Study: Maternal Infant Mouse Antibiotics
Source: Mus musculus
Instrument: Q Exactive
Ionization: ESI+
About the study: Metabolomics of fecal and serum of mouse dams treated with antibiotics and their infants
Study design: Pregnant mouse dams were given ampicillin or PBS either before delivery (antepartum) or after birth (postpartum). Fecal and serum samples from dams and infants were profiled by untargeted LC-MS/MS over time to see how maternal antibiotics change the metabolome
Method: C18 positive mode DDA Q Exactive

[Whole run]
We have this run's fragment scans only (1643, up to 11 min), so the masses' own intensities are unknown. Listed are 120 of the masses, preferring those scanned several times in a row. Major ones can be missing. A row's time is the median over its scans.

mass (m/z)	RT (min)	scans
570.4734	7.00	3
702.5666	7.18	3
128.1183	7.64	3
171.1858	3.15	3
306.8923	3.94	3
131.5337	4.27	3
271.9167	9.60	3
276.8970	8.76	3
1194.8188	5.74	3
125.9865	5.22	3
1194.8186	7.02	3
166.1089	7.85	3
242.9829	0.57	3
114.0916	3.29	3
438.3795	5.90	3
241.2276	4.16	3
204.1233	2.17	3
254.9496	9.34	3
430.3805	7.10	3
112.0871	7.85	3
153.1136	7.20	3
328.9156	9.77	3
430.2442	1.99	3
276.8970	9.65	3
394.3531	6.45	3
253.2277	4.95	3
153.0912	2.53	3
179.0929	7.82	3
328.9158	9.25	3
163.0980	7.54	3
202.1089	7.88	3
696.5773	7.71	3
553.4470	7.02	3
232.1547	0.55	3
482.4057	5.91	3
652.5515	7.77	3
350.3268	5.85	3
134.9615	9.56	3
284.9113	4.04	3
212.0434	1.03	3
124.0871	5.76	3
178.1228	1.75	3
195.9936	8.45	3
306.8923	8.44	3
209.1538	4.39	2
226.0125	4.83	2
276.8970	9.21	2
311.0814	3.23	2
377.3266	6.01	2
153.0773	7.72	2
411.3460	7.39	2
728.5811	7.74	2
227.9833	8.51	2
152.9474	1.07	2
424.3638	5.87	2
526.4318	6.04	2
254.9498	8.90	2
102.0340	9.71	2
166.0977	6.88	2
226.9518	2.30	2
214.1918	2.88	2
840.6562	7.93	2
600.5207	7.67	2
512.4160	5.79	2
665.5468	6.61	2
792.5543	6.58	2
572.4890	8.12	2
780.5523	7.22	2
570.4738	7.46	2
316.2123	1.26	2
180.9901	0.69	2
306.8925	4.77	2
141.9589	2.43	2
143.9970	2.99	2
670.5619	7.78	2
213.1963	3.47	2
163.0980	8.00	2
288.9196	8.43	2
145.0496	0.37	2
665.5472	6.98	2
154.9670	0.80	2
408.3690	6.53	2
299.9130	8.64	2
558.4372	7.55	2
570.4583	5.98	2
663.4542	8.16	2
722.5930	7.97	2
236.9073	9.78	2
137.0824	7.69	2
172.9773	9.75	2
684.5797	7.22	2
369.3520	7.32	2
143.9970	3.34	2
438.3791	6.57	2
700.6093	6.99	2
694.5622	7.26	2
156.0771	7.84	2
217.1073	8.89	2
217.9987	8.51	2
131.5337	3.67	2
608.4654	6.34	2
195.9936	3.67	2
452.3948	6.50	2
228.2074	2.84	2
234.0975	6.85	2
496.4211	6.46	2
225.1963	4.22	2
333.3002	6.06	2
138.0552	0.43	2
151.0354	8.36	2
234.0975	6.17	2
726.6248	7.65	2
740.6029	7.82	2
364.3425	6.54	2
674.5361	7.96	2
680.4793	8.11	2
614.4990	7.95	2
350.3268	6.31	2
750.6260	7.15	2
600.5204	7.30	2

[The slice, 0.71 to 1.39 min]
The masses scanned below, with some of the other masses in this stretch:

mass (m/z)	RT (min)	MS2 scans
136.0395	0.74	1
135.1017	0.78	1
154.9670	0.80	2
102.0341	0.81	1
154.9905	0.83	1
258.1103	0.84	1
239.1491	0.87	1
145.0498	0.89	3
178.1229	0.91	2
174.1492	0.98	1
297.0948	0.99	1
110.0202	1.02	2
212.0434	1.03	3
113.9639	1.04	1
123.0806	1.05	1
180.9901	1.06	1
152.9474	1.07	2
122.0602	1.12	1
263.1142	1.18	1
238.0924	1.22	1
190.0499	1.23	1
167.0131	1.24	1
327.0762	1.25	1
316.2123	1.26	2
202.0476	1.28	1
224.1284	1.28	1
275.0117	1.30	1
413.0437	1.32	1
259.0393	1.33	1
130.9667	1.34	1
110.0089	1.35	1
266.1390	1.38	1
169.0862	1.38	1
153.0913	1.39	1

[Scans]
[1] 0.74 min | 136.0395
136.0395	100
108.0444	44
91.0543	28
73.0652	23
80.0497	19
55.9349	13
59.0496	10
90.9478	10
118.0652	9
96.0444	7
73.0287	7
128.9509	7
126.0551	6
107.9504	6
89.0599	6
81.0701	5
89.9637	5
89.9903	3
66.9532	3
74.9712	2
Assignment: Tentatively 5-Aminosalicylic acid, Nc1ccc(O)c(C(=O)O)c1 (C7H7NO3, [M+H-H2O]+).

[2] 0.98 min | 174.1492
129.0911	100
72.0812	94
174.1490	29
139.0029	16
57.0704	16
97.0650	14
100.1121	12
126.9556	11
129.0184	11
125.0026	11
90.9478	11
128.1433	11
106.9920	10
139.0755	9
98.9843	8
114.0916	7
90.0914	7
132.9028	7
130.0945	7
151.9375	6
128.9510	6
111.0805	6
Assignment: Likely formula C9H19NO2 ([M+H]+, ion C9H20NO2+). Confidence 0.93.
Structure candidates for C9H19NO2 [M+H]+, most likely first:
  2-(dimethylamino)ethyl 3-methylbutanoate, CC(C)CC(=O)OCCN(C)C: 0.09
  2-(dimethylamino)ethyl 2-methylbutanoate, CCC(C)C(=O)OCCN(C)C: 0.05
  2-(ethylamino)ethyl 3-methylbutanoate, CCNCCOC(=O)CC(C)C: 0.04
  1-(dimethylamino)ethyl pentanoate, CCCCC(=O)OC(C)N(C)C: 0.04
  not listed: 0.78
Assigned peaks:
  174.1490 C9H20NO2+ precursor
  129.0911 C7H13O2+ (loss of C2H7N)
  128.1433 C8H18N+ (loss of CH2O2)
  114.0916 C6H12NO+ (loss of C3H8O)
  111.0805 C7H11O+
  100.1121 C6H14N+ (loss of C3H6O2)
  97.0650 C6H9O+
  90.0914 C4H12NO+ (loss of C5H8O)
  72.0812 C4H10N+
  57.0704 C4H9+

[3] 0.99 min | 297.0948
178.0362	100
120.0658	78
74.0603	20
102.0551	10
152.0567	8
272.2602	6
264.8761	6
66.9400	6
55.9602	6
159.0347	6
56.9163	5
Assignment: Low-mass fragments fit 120.0658 C4H10NO3+, 102.0551 C4H8NO2+, 74.0603 C3H8NO+.

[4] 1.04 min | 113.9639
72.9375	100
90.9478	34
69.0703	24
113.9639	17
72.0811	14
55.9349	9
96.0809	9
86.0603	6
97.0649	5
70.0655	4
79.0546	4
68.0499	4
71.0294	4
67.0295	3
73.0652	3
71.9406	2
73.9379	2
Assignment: Reads as iron adduct ion (FeC2H4NO+). Confidence 0.97.

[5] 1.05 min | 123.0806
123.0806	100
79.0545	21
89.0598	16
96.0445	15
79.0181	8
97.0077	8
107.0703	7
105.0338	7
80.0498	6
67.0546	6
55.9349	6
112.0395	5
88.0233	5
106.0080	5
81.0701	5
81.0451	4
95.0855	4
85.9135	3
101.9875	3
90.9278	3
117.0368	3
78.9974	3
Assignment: Ion formula C8H11O+; adduct and structure open. May be an in-source fragment.

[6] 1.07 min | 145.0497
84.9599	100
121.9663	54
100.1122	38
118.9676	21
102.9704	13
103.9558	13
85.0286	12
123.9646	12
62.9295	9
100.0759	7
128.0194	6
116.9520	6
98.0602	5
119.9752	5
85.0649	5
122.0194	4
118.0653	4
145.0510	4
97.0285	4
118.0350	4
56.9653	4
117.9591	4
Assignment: Best ion formula, uncertain: C6H9O4+. This scan alone may not settle the call. Some main peaks are unassigned, so the spectrum may be mixed.

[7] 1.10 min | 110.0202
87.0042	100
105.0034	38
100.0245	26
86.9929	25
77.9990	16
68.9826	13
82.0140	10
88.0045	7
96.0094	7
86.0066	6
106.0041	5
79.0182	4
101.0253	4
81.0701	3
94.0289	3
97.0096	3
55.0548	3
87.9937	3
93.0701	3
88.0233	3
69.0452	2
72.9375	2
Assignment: Likely inorganic or metal-containing ion. Confidence 0.65.

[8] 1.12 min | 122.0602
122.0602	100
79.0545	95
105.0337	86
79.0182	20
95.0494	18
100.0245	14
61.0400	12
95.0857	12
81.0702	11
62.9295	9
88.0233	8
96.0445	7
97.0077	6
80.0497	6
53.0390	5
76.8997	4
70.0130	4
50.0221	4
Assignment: Ion formula C7H8NO+; adduct and structure open. Confidence 1.00. Likely class: Benzene and substituted derivatives.
Assigned peaks:
  122.0602 C7H8NO+ precursor
  105.0337 C7H5O+ (loss of NH3)
  96.0445 C5H6NO+ (loss of C2H2)
  95.0494 C6H7O+ (loss of HCN)
  80.0497 C5H6N+ (loss of C2H2O)
  79.0545 C6H7+ (loss of HNCO)
  79.0182 C5H3O+ (loss of C2H5N)
  53.0390 C4H5+ (loss of C3H3NO)

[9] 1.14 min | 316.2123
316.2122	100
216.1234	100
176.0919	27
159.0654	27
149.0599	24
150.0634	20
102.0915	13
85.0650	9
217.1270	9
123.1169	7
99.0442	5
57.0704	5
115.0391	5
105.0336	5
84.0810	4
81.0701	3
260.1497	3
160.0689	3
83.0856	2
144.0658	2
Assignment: Tentatively COC(=O)CCC(=O)OCCN1C(C)(C)CC(O)CC1(C)C or a related isomer (C16H29NO5, [M+H]+). Confidence 0.52.
Structure candidates for C16H29NO5 [M+H]+, most likely first:
  COC(=O)CCC(=O)OCCN1C(C)(C)CC(O)CC1(C)C: 0.37
  C=C(CC(=O)OC)OOCCN1C(C)(C)CC(O)CC1(C)C: 0.06
  COC(=O)CCC(=O)OCCN1C(C)(C)CCC(O)C1(C)C: 0.03
  not listed: 0.54
Assigned peaks:
  316.2122 C16H30NO5+ precursor
  216.1234 C10H18NO4+
  176.0919 C7H14NO4+
  159.0654 C7H11O4+
  149.0599 C9H9O2+
  123.1169 C9H15+
  115.0391 C5H7O3+
  105.0336 C7H5O+
  102.0915 C5H12NO+
  99.0442 C5H7O2+
  85.0650 C5H9O+
  84.0810 C5H10N+
  57.0704 C4H9+

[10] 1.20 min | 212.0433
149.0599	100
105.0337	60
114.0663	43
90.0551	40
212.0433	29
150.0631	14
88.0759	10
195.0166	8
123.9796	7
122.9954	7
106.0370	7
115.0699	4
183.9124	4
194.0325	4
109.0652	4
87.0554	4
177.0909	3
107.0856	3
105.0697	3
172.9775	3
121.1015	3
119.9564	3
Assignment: Ion formula C4H11N3O5P+; adduct and structure open. Confidence 0.99. Likely class: Carboxylic acids and derivatives.
Assigned peaks:
  212.0433 C4H11N3O5P+ precursor
  195.0166 C4H8N2O5P+ (loss of NH3)
  123.9796 CH3NO4P+ (loss of C3H8N2O)
  114.0663 C4H8N3O+ (loss of H3PO4)
  90.0551 C3H8NO2+
  88.0759 C4H10NO+

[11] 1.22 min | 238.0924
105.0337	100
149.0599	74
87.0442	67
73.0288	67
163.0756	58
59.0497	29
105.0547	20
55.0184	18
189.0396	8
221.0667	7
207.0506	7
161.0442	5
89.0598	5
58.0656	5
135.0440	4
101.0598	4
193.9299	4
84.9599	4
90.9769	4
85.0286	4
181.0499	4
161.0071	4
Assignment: Best ion formula, uncertain: C8H16NO7+. The call may need more than this one scan. Confidence 0.81.
Assigned peaks:
  221.0667 C8H13O7+ (loss of NH3)
  207.0506 C7H11O7+ (loss of CH5N)
  189.0396 C7H9O6+
  161.0442 C6H9O5+ (loss of C2H7NO2)
  105.0547 C4H9O3+
  105.0337 C7H5O+
  101.0598 C5H9O2+
  89.0598 C4H9O2+
  87.0442 C4H7O2+
  73.0288 C3H5O2+
  59.0497 C3H7O+
  55.0184 C3H3O+

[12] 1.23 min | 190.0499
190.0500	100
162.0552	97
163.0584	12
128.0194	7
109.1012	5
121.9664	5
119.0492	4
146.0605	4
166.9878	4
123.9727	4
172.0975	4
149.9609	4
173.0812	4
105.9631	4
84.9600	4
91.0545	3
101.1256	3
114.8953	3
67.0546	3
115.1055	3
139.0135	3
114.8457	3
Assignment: Likely formula C10H7NO3 ([M+H]+, ion C10H8NO3+). This scan alone may not settle the call. Confidence 0.75.
Structure candidates for C10H7NO3 [M+H]+, most likely first:
  Kynurenic acid, O=C(O)c1cc(=O)c2ccccc2[nH]1: 0.34
  8-hydroxy-2-quinolinecarboxylic acid, O=C(O)c1ccc2cccc(O)c2n1: 0.05
  not listed: 0.61
Assigned peaks:
  190.0500 C10H8NO3+ precursor
  162.0552 C9H8NO2+ (loss of CO)
  146.0605 C9H8NO+ (loss of CO2)
  119.0492 C8H7O+ (loss of C2HNO2)

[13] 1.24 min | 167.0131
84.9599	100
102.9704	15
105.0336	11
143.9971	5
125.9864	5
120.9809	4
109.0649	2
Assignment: Likely inorganic or metal-containing ion. Confidence 0.80.

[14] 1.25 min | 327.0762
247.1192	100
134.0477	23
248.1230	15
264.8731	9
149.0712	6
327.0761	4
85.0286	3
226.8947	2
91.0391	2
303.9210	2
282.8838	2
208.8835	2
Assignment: Best ion formula, uncertain: C12H15N4O5S+. Confidence 0.68.
Assigned peaks:
  327.0761 C12H15N4O5S+ precursor
  247.1192 C12H15N4O2+ (loss of SO3)
  149.0712 C8H9N2O+
  134.0477 C7H6N2O+•

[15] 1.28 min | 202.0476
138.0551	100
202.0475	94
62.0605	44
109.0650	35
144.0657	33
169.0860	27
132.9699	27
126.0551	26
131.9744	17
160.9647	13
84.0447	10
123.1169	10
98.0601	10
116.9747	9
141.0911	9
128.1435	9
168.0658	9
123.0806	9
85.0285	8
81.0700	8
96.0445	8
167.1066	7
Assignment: Low-mass fragments fit 138.0551 C7H8NO2+, 126.0551 C6H8NO2+, 109.0650 C7H9O+, 98.0601 C5H8NO+, 96.0445 C5H6NO+, 85.0285 C4H5O2+, 84.0447 C4H6NO+, 62.0605 C2H8NO+.

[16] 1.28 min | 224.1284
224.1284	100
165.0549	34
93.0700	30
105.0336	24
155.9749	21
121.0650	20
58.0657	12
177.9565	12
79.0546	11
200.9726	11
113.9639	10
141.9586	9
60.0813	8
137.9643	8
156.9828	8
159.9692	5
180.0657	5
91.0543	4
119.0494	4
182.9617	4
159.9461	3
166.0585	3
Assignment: Ion formula C12H18NO3+; adduct and structure open. Confidence 1.00.
Assigned peaks:
  224.1284 C12H18NO3+ precursor
  180.0657 C9H10NO3+ (loss of C3H8)
  165.0549 C9H9O3+ (loss of C3H9N)
  121.0650 C8H9O+
  119.0494 C8H7O+
  105.0336 C7H5O+
  93.0700 C7H9+
  91.0543 C7H7+
  79.0546 C6H7+
  60.0813 C3H10N+
  58.0657 C3H8N+

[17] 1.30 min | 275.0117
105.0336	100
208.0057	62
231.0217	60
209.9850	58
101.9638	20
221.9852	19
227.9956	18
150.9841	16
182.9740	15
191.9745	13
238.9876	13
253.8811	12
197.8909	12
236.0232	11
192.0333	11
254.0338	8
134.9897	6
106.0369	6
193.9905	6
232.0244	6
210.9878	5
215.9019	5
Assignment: Neutral losses: CO2 to 231.0217.

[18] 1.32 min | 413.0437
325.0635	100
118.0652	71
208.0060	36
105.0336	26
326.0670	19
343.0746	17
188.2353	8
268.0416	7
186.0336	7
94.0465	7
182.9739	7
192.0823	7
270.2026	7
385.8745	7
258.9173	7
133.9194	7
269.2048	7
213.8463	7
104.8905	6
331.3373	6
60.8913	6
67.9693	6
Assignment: Reads as iron adduct ion (FeC18H17N2O6+). Confidence 0.65.

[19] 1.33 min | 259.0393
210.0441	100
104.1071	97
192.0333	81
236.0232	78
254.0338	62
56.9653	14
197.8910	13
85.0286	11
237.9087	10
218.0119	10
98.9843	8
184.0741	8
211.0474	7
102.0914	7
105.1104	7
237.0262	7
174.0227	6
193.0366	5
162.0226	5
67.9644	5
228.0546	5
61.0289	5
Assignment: Low-mass fragments fit 85.0286 C4H5O2+.

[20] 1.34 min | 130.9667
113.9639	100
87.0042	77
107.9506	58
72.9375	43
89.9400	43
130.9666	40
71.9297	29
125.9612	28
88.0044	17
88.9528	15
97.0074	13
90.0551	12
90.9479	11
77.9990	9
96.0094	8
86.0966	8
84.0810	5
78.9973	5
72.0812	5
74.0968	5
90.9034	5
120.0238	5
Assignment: Reads as iron adduct ion (FeC2H5NO2+). Confidence 0.97.

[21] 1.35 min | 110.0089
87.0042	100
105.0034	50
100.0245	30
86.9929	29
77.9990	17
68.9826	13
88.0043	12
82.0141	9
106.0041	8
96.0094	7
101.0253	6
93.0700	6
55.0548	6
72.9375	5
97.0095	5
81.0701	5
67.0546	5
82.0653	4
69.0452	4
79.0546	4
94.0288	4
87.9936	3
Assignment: Reads as magnesium adduct ion (MgC3H4NO2+). Confidence 0.96.

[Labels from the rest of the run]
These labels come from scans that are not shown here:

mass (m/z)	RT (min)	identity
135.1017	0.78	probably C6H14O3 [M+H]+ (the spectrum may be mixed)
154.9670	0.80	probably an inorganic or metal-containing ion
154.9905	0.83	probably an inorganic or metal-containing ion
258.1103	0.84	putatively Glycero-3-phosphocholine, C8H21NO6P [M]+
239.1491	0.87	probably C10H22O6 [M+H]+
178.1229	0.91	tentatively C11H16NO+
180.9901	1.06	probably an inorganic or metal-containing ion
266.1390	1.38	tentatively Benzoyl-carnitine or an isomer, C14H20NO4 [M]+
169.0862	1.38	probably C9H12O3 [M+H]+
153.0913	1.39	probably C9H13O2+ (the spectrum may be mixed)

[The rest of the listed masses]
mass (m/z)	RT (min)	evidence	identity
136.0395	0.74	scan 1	tentatively 5-Aminosalicylic acid, C7H7NO3 [M+H-H2O]+
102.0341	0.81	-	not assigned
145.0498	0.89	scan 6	tentatively C6H9O4+ (the spectrum may be mixed)
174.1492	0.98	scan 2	probably C9H19NO2 [M+H]+
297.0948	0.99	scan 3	not assigned
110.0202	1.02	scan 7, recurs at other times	probably an inorganic or metal-containing ion (perhaps background, or a peak's tail)
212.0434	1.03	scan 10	C4H11N3O5P+
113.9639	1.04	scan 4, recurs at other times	probably an iron adduct ion (perhaps background, or a peak's tail)
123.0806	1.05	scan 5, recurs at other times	probably C8H11O+ (perhaps background, or a peak's tail)
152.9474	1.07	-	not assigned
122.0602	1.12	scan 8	C7H8NO+
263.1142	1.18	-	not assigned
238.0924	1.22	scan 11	tentatively C8H16NO7+
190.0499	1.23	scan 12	probably C10H7NO3 [M+H]+
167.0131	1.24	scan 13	probably an inorganic or metal-containing ion
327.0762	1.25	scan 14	tentatively C12H15N4O5S+
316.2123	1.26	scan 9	tentatively COC(=O)CCC(=O)OCCN1C(C)(C)CC(O)CC1(C)C or an isomer, C16H29NO5 [M+H]+, usually a lab contaminant
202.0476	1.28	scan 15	not assigned
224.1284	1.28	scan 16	C12H18NO3+
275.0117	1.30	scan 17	not assigned
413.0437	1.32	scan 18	probably an iron adduct ion
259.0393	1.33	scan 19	not assigned
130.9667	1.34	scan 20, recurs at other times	probably an iron adduct ion (perhaps background, or a peak's tail)
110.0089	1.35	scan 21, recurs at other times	probably a magnesium adduct ion (perhaps background, or a peak's tail)